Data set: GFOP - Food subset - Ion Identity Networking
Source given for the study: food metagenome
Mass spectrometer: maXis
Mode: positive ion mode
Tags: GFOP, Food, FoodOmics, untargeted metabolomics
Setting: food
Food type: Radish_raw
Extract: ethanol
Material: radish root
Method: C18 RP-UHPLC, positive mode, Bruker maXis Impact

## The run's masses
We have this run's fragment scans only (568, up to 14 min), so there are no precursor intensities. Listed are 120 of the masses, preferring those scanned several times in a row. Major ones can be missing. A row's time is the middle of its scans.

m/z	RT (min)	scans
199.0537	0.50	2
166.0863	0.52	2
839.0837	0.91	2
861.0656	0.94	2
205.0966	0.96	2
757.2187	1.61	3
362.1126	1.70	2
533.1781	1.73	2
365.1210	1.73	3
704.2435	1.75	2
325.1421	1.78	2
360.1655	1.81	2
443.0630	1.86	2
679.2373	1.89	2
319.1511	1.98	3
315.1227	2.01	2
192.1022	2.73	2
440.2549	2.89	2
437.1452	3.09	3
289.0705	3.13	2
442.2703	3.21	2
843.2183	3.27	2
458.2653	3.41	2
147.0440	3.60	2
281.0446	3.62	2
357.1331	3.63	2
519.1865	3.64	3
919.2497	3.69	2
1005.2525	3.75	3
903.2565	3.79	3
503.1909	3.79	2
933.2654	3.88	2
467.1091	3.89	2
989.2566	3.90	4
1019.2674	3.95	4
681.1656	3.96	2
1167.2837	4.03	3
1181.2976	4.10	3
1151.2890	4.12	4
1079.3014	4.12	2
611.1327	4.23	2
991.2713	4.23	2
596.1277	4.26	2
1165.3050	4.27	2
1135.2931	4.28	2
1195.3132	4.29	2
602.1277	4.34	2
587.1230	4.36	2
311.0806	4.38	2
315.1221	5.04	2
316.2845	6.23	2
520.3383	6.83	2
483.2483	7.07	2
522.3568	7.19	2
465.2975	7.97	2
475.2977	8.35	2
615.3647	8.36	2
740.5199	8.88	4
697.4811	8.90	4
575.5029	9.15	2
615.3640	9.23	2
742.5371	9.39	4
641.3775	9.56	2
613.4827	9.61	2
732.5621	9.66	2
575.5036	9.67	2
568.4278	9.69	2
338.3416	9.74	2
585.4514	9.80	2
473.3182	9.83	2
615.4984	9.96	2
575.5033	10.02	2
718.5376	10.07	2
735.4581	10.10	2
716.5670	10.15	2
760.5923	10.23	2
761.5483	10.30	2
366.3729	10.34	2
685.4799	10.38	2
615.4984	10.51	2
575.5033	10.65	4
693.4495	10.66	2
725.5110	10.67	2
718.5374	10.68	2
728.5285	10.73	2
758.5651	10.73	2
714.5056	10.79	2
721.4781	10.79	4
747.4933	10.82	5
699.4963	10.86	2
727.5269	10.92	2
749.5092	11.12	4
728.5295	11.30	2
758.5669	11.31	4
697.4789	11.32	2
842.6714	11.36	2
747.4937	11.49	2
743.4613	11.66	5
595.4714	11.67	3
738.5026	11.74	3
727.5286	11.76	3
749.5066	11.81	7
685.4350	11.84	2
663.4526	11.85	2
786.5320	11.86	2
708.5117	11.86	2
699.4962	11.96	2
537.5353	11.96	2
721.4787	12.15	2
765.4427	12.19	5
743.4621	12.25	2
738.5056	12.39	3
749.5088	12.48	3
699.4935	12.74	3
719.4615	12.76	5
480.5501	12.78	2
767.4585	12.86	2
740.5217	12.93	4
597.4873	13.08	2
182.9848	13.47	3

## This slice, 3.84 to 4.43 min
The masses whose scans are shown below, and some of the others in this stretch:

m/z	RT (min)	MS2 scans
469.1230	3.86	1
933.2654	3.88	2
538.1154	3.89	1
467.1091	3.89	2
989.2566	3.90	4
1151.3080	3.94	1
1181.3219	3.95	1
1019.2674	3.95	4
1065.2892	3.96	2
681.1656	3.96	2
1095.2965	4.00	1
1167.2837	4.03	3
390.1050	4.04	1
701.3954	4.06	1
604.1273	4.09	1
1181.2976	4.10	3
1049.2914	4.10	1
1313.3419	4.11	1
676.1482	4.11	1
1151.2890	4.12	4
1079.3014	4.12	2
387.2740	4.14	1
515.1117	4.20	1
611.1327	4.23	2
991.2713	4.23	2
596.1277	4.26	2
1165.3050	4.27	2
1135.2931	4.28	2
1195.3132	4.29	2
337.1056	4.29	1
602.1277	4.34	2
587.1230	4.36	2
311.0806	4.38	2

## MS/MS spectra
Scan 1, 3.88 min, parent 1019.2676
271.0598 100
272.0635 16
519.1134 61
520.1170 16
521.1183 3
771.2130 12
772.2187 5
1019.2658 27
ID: Composition C46H51O26+; not identified further. Confidence 0.98.

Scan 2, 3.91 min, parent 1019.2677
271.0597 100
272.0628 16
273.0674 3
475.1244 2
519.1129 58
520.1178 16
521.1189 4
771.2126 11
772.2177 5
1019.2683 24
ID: Composition C46H51O26+; not identified further. Confidence 0.98.

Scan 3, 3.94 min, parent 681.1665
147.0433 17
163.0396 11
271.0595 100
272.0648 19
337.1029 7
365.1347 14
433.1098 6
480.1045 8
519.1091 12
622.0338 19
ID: Tentatively Pelargonidin 3-(6''-malonylglucoside)-5-glucoside, O=C(O)CC(=O)OCC1OC(Oc2cc3c(OC4OC(CO)C(O)C(O)C4O)cc(O)cc3[o+]c2-c2ccc(O)cc2)C(O)C(O)C1O or a related isomer (C30H33O18, [M]+). Confidence 0.51.

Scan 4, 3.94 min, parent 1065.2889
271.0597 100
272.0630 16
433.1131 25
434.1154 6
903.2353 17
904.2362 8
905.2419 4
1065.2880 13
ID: Ion C51H53O25+, likely [M]+ of C51H53O25; structure open. Confidence 0.87.
Structure candidates for C51H52O25 [M+H]+, most likely first:
  0.13 O=C(C=Cc1ccc(O)c(O)c1)OCC1OC(OC2C(Oc3cc4c(OC5OC(CO)C(O)C(O)C5O)cc(=O)cc-4oc3-c3ccc(O)cc3)OC(COC(=O)C=Cc3ccc(O)cc3)C(O)C2O)C(O)C(O)C1O
  0.87 none of these

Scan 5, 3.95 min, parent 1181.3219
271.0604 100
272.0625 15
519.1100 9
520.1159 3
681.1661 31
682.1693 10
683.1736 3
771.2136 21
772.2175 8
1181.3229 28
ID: Ion C52H61O31+, likely [M+H]+ of C52H60O31; structure open. Confidence 0.80. Class: Flavonoids.
Structure candidates for C52H60O31 [M+H]+, most likely first:
  0.44 COc1cc(C=CC(=O)OCC2OC(Oc3cc4c(OC5OC(COC(=O)CC(=O)O)C(OC6OC(CO)C(O)C(O)C6O)C(O)C5O)cc(=O)cc-4oc3-c3ccc(O)cc3)C(OC3OC(CO)C(O)C(O)C3O)C(O)C2O)ccc1O
  0.56 none of these

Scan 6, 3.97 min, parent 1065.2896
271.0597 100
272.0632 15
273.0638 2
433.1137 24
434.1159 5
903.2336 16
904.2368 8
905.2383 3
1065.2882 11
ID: Ion C51H53O25+, likely [M]+ of C51H53O25; structure open. Confidence 0.87. Class: Flavonoids.
Structure candidates for C51H52O25 [M+H]+, most likely first:
  0.13 O=C(C=Cc1ccc(O)c(O)c1)OCC1OC(OC2C(Oc3cc4c(OC5OC(CO)C(O)C(O)C5O)cc(=O)cc-4oc3-c3ccc(O)cc3)OC(COC(=O)C=Cc3ccc(O)cc3)C(O)C2O)C(O)C(O)C1O
  0.87 none of these

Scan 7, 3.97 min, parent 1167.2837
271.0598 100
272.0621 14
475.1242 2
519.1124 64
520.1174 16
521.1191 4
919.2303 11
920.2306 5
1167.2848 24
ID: Best ion formula, uncertain: C54H55O29+. Confidence 0.63.
Structure candidates for C54H54O29 [M+H]+, most likely first:
  0.10 O=C(O)CC(=O)OCC1OC(Oc2cc(=O)cc3oc(-c4ccc(O)cc4)c(OC4OC(COC(=O)C=Cc5ccc(O)c(O)c5)C(O)C(O)C4OC4OC(COC(=O)C=Cc5ccc(O)c(O)c5)C(O)C(O)C4O)cc2-3)C(O)C(O)C1O
  0.90 none of these

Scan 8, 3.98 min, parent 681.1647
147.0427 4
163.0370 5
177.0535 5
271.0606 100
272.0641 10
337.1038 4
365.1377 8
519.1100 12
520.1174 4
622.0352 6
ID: Tentatively Pelargonidin 3-(6''-malonylglucoside)-5-glucoside, O=C(O)CC(=O)OCC1OC(Oc2cc3c(OC4OC(CO)C(O)C(O)C4O)cc(O)cc3[o+]c2-c2ccc(O)cc2)C(O)C(O)C1O or a related isomer (C30H33O18, [M]+). Confidence 0.51.

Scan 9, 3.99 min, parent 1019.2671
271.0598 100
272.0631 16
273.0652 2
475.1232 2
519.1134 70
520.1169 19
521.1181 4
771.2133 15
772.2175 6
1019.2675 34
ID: Composition C46H51O26+; not identified further. Confidence 0.98. Class: Flavonoids.

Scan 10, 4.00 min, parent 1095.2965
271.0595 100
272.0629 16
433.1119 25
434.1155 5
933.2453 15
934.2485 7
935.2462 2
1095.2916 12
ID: Ion C52H55O26+, likely [M]+ of C52H55O26; structure open. Confidence 0.92.
Structure candidates for C52H54O26 [M+H]+, most likely first:
  0.06 COc1cc(C=CC(=O)OCC2OC(OC3C(Oc4cc5c(OC6OC(CO)C(O)C(O)C6O)cc(=O)cc-5oc4-c4ccc(O)cc4)OC(COC(=O)C=Cc4ccc(O)c(O)c4)C(O)C3O)C(O)C(O)C2O)ccc1O
  0.05 COc1cc(C=CC(=O)OCC2OC(Oc3cc4c(OC5OC(CO)C(O)C(O)C5O)cc(=O)cc-4oc3-c3ccc(O)cc3)C(OC3OC(COC(=O)C=Cc4ccc(O)c(O)c4)C(O)C(O)C3O)C(O)C2O)ccc1O
  0.89 none of these

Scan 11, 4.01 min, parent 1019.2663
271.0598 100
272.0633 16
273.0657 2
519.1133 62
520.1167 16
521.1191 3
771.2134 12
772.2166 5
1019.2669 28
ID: Composition C46H51O26+; not identified further. Confidence 0.98. Class: Flavonoids.

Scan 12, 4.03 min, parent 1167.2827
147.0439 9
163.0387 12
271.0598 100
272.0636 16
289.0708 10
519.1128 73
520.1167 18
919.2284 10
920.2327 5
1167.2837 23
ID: Best ion formula, uncertain: C54H55O29+. Confidence 0.63.
Structure candidates for C54H54O29 [M+H]+, most likely first:
  0.10 O=C(O)CC(=O)OCC1OC(Oc2cc(=O)cc3oc(-c4ccc(O)cc4)c(OC4OC(COC(=O)C=Cc5ccc(O)c(O)c5)C(O)C(O)C4OC4OC(COC(=O)C=Cc5ccc(O)c(O)c5)C(O)C(O)C4O)cc2-3)C(O)C(O)C1O
  0.90 none of these

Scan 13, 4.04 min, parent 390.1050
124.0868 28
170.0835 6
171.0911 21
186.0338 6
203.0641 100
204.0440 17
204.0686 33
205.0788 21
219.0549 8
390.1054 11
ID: Low-mass fragments fit 171.0911 C11H11N2+, 124.0868 C6H10N3+.

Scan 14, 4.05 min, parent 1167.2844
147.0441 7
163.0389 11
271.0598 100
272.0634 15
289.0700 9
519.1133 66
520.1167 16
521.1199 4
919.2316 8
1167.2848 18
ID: Best ion formula, uncertain: C54H55O29+. Confidence 0.63.
Structure candidates for C54H54O29 [M+H]+, most likely first:
  0.10 O=C(O)CC(=O)OCC1OC(Oc2cc(=O)cc3oc(-c4ccc(O)cc4)c(OC4OC(COC(=O)C=Cc5ccc(O)c(O)c5)C(O)C(O)C4OC4OC(COC(=O)C=Cc5ccc(O)c(O)c5)C(O)C(O)C4O)cc2-3)C(O)C(O)C1O
  0.90 none of these

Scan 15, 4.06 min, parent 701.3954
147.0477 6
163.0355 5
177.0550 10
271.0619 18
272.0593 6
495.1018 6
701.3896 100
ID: Best ion formula, uncertain: C30H62NaO16+. This ion alone may not settle the call.

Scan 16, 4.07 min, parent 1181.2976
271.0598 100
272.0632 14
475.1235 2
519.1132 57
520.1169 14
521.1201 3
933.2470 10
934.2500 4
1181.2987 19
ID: Ion C55H57O29+, likely [M]+ of C55H57O29; structure open. Confidence 0.88.

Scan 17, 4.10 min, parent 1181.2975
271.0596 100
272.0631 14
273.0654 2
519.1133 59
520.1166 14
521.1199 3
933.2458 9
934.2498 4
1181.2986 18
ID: Ion C55H57O29+, likely [M]+ of C55H57O29; structure open. Confidence 0.88.

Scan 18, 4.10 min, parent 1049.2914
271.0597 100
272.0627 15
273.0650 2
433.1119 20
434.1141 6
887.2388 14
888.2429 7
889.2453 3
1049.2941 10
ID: Tentatively O=C(C=Cc1ccc(O)cc1)OCC1OC(OC2C(Oc3cc4c(OC5OC(CO)C(O)C(O)C5O)cc(O)cc4[o+]c3-c3ccc(O)cc3)OC(COC(=O)C=Cc3ccc(O)cc3)C(O)C2O)C(O)C(O)C1O or a related isomer (C51H53O24, [M]+). Confidence 0.62.

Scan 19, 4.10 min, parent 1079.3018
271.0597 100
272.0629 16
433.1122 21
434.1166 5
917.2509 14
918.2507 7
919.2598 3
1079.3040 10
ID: Tentatively COc1cc(C=CC(=O)OCC2OC(OC3C(Oc4cc5c(OC6OC(CO)C(O)C(O)C6O)cc(=O)cc-5oc4-c4ccc(O)cc4)OC(COC(=O)C=Cc4ccc(O)cc4)C(O)C3O)C(O)C(O)C2O)ccc1O or a related isomer (C52H54O25, [M+H]+). Confidence 0.52.

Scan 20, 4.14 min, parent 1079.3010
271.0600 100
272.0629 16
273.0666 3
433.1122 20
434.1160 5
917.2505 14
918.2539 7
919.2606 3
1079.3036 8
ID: Tentatively COc1cc(C=CC(=O)OCC2OC(OC3C(Oc4cc5c(OC6OC(CO)C(O)C(O)C6O)cc(=O)cc-5oc4-c4ccc(O)cc4)OC(COC(=O)C=Cc4ccc(O)cc4)C(O)C3O)C(O)C(O)C2O)ccc1O or a related isomer (C52H54O25, [M+H]+). Confidence 0.52.

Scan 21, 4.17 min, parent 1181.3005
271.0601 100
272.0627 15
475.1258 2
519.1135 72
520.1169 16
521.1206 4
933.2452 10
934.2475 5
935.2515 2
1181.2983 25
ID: Ion C55H57O29+, likely [M]+ of C55H57O29; structure open. Confidence 0.88. Class: Flavonoids.

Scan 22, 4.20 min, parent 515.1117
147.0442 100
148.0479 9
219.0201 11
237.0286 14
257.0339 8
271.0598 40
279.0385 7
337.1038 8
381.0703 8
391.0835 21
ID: Formula candidates: C24H23N2O9S+ 0.12.

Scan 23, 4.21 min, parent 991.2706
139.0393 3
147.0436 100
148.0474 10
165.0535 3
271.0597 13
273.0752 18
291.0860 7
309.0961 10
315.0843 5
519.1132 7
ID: Best ion formula, uncertain: C45H51O25+. Confidence 0.86.

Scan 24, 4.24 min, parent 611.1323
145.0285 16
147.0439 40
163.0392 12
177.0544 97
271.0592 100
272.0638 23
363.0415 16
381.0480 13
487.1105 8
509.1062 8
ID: Formula candidates: C29H27N2O11S+ 0.09.

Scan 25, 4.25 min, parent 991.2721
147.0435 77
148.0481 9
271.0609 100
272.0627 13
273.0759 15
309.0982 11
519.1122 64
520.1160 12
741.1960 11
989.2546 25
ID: Ion C45H51O25+, likely [M+H]+ of C45H50O25; structure open. Confidence 0.78.

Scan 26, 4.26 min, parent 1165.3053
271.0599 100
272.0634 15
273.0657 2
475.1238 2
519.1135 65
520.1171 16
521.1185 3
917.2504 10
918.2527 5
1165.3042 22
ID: Ion C55H57O28+, likely [M]+ of C55H57O28; structure open. Confidence 0.92.
Structure candidates, most likely first:
  0.16 COc1cc(C=CC(=O)OCC2OC(Oc3cc4c(OC5OC(COC(=O)CC(=O)O)C(O)C(O)C5O)cc(O)cc4[o+]c3-c3ccc(O)cc3)C(OC3OC(COC(=O)C=Cc4ccc(O)cc4)C(O)C(O)C3O)C(O)C2O)ccc1O as [M]+
  0.06 COc1cc(C=CC(=O)OCC2OC(Oc3cc4c(OC5OC(COC(=O)CC(=O)O)C(O)C(O)C5O)cc(=O)cc-4oc3-c3ccc(O)cc3)C(OC3OCC(O)C(O)C3OC(=O)C=Cc3ccc(O)c(OC)c3)C(O)C2O)ccc1O as [M+H]+
  0.78 none of these

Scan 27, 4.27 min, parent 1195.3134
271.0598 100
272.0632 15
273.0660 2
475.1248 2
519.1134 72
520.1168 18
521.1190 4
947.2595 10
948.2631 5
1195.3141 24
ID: Composition C56H59O29+; not identified further. Confidence 0.97.
Structure candidates for C56H58O29 [M+H]+, most likely first:
  0.28 COc1cc(C=CC(=O)OCC2OC(OC3C(Oc4cc5c(OC6OC(COC(=O)CC(=O)O)C(O)C(O)C6O)cc(=O)cc-5oc4-c4ccc(O)cc4)OC(COC(=O)C=Cc4ccc(O)c(OC)c4)C(O)C3O)C(O)C(O)C2O)ccc1O
  0.23 COc1cc(C=CC(=O)OCC2OC(Oc3cc4c(OC5OC(COC(=O)CC(=O)O)C(O)C(O)C5O)cc(=O)cc-4oc3-c3ccc(O)cc3)C(OC3OCC(O)C(O)C3OC(=O)C=Cc3cc(OC)c(O)c(OC)c3)C(O)C2O)ccc1O
  0.49 none of these

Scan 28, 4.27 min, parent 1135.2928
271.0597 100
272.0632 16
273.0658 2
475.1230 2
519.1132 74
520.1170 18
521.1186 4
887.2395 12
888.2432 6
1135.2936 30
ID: Tentatively O=C(O)CC(=O)OCC1OC(Oc2cc(O)cc3[o+]c(-c4ccc(O)cc4)c(OC4OC(COC(=O)C=Cc5ccc(O)cc5)C(O)C(O)C4OC4OC(COC(=O)C=Cc5ccc(O)cc5)C(O)C(O)C4O)cc23)C(O)C(O)C1O or a related isomer (C54H55O27, [M]+). Confidence 0.55.

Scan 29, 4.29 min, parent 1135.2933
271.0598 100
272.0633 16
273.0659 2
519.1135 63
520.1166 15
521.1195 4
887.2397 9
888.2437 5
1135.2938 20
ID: Tentatively O=C(O)CC(=O)OCC1OC(Oc2cc(O)cc3[o+]c(-c4ccc(O)cc4)c(OC4OC(COC(=O)C=Cc5ccc(O)cc5)C(O)C(O)C4OC4OC(COC(=O)C=Cc5ccc(O)cc5)C(O)C(O)C4O)cc23)C(O)C(O)C1O or a related isomer (C54H55O27, [M]+). Confidence 0.55.

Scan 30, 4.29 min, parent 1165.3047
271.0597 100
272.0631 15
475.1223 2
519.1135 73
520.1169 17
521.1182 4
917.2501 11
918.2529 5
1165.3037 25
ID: Ion C55H57O28+, likely [M]+ of C55H57O28; structure open. Confidence 0.92.
Structure candidates, most likely first:
  0.16 COc1cc(C=CC(=O)OCC2OC(Oc3cc4c(OC5OC(COC(=O)CC(=O)O)C(O)C(O)C5O)cc(O)cc4[o+]c3-c3ccc(O)cc3)C(OC3OC(COC(=O)C=Cc4ccc(O)cc4)C(O)C(O)C3O)C(O)C2O)ccc1O as [M]+
  0.06 COc1cc(C=CC(=O)OCC2OC(Oc3cc4c(OC5OC(COC(=O)CC(=O)O)C(O)C(O)C5O)cc(=O)cc-4oc3-c3ccc(O)cc3)C(OC3OCC(O)C(O)C3OC(=O)C=Cc3ccc(O)c(OC)c3)C(O)C2O)ccc1O as [M+H]+
  0.78 none of these

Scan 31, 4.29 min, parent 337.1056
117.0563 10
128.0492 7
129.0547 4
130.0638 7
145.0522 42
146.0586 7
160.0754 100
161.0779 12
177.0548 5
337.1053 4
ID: Best ion formula, uncertain: C18H18NaO5+. This scan alone may not settle the call. Some main peaks are unassigned, so the spectrum may be mixed.

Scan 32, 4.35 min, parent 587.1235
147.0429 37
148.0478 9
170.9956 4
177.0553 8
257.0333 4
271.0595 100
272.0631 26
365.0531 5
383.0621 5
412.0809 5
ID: Formula candidates: C18H28N4O16P+ 0.19.

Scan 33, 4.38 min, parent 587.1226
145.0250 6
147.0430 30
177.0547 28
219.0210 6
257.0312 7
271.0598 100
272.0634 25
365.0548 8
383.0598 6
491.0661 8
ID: Formula candidates: C18H28N4O16P+ 0.48.

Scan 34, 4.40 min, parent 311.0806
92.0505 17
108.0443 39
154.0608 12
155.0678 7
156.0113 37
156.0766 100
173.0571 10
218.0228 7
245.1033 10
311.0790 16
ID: Likely Sulfadimethoxine, COc1cc(NS(=O)(=O)c2ccc(N)cc2)nc(OC)n1 (C12H14N4O4S, [M+H]+). Confidence 0.79.
Structure candidates for C12H14N4O4S [M+H]+, most likely first:
  0.79 Sulfadimethoxine, COc1cc(NS(=O)(=O)c2ccc(N)cc2)nc(OC)n1
  0.09 sulphamoprine, COc1cc(OC)nc(NS(=O)(=O)c2ccc(N)cc2)n1
  0.05 Sulfadoxine, COc1ncnc(NS(=O)(=O)c2ccc(N)cc2)c1OC
  0.07 none of these

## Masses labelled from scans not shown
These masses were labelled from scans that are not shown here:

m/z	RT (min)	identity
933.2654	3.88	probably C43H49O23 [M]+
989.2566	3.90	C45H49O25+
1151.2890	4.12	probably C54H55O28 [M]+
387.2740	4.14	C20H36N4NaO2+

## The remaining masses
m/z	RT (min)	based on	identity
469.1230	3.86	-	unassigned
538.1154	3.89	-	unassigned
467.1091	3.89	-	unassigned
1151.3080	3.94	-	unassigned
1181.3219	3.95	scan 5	probably C52H60O31 [M+H]+
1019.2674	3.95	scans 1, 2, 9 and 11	C46H51O26+
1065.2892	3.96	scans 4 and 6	probably C51H53O25 [M]+
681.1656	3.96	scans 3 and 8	tentatively Pelargonidin 3-(6''-malonylglucoside)-5-glucoside or an isomer, C30H33O18 [M]+
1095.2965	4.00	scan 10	probably C52H55O26 [M]+
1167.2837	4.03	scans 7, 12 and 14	tentatively C54H55O29+
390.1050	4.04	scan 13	unassigned
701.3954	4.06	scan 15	tentatively C30H62NaO16+
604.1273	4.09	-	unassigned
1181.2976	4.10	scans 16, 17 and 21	probably C55H57O29 [M]+
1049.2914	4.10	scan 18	tentatively O=C(C=Cc1ccc(O)cc1)OCC1OC(OC2C(Oc3cc4c(OC5OC(CO)C(O)C(O)C5O)cc(O)cc4[o+]c3-c3ccc(O)cc3)OC(COC(=O)C=Cc3ccc(O)cc3)C(O)C2O)C(O)C(O)C1O or an isomer, C51H53O24 [M]+
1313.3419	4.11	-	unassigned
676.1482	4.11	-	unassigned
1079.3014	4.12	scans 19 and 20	tentatively COc1cc(C=CC(=O)OCC2OC(OC3C(Oc4cc5c(OC6OC(CO)C(O)C(O)C6O)cc(=O)cc-5oc4-c4ccc(O)cc4)OC(COC(=O)C=Cc4ccc(O)cc4)C(O)C3O)C(O)C(O)C2O)ccc1O or an isomer, C52H54O25 [M+H]+
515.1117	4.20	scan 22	unassigned
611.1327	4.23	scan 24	unassigned
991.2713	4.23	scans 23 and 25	probably C45H50O25 [M+H]+
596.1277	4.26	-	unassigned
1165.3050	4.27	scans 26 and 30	probably C55H57O28 [M]+
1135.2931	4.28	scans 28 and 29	tentatively O=C(O)CC(=O)OCC1OC(Oc2cc(O)cc3[o+]c(-c4ccc(O)cc4)c(OC4OC(COC(=O)C=Cc5ccc(O)cc5)C(O)C(O)C4OC4OC(COC(=O)C=Cc5ccc(O)cc5)C(O)C(O)C4O)cc23)C(O)C(O)C1O or an isomer, C54H55O27 [M]+
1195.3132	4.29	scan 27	C56H59O29+
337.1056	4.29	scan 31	tentatively C18H18NaO5+ (the spectrum may be mixed)
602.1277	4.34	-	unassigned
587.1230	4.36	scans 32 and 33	unassigned
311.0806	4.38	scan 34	likely Sulfadimethoxine, C12H14N4O4S [M+H]+, often an added standard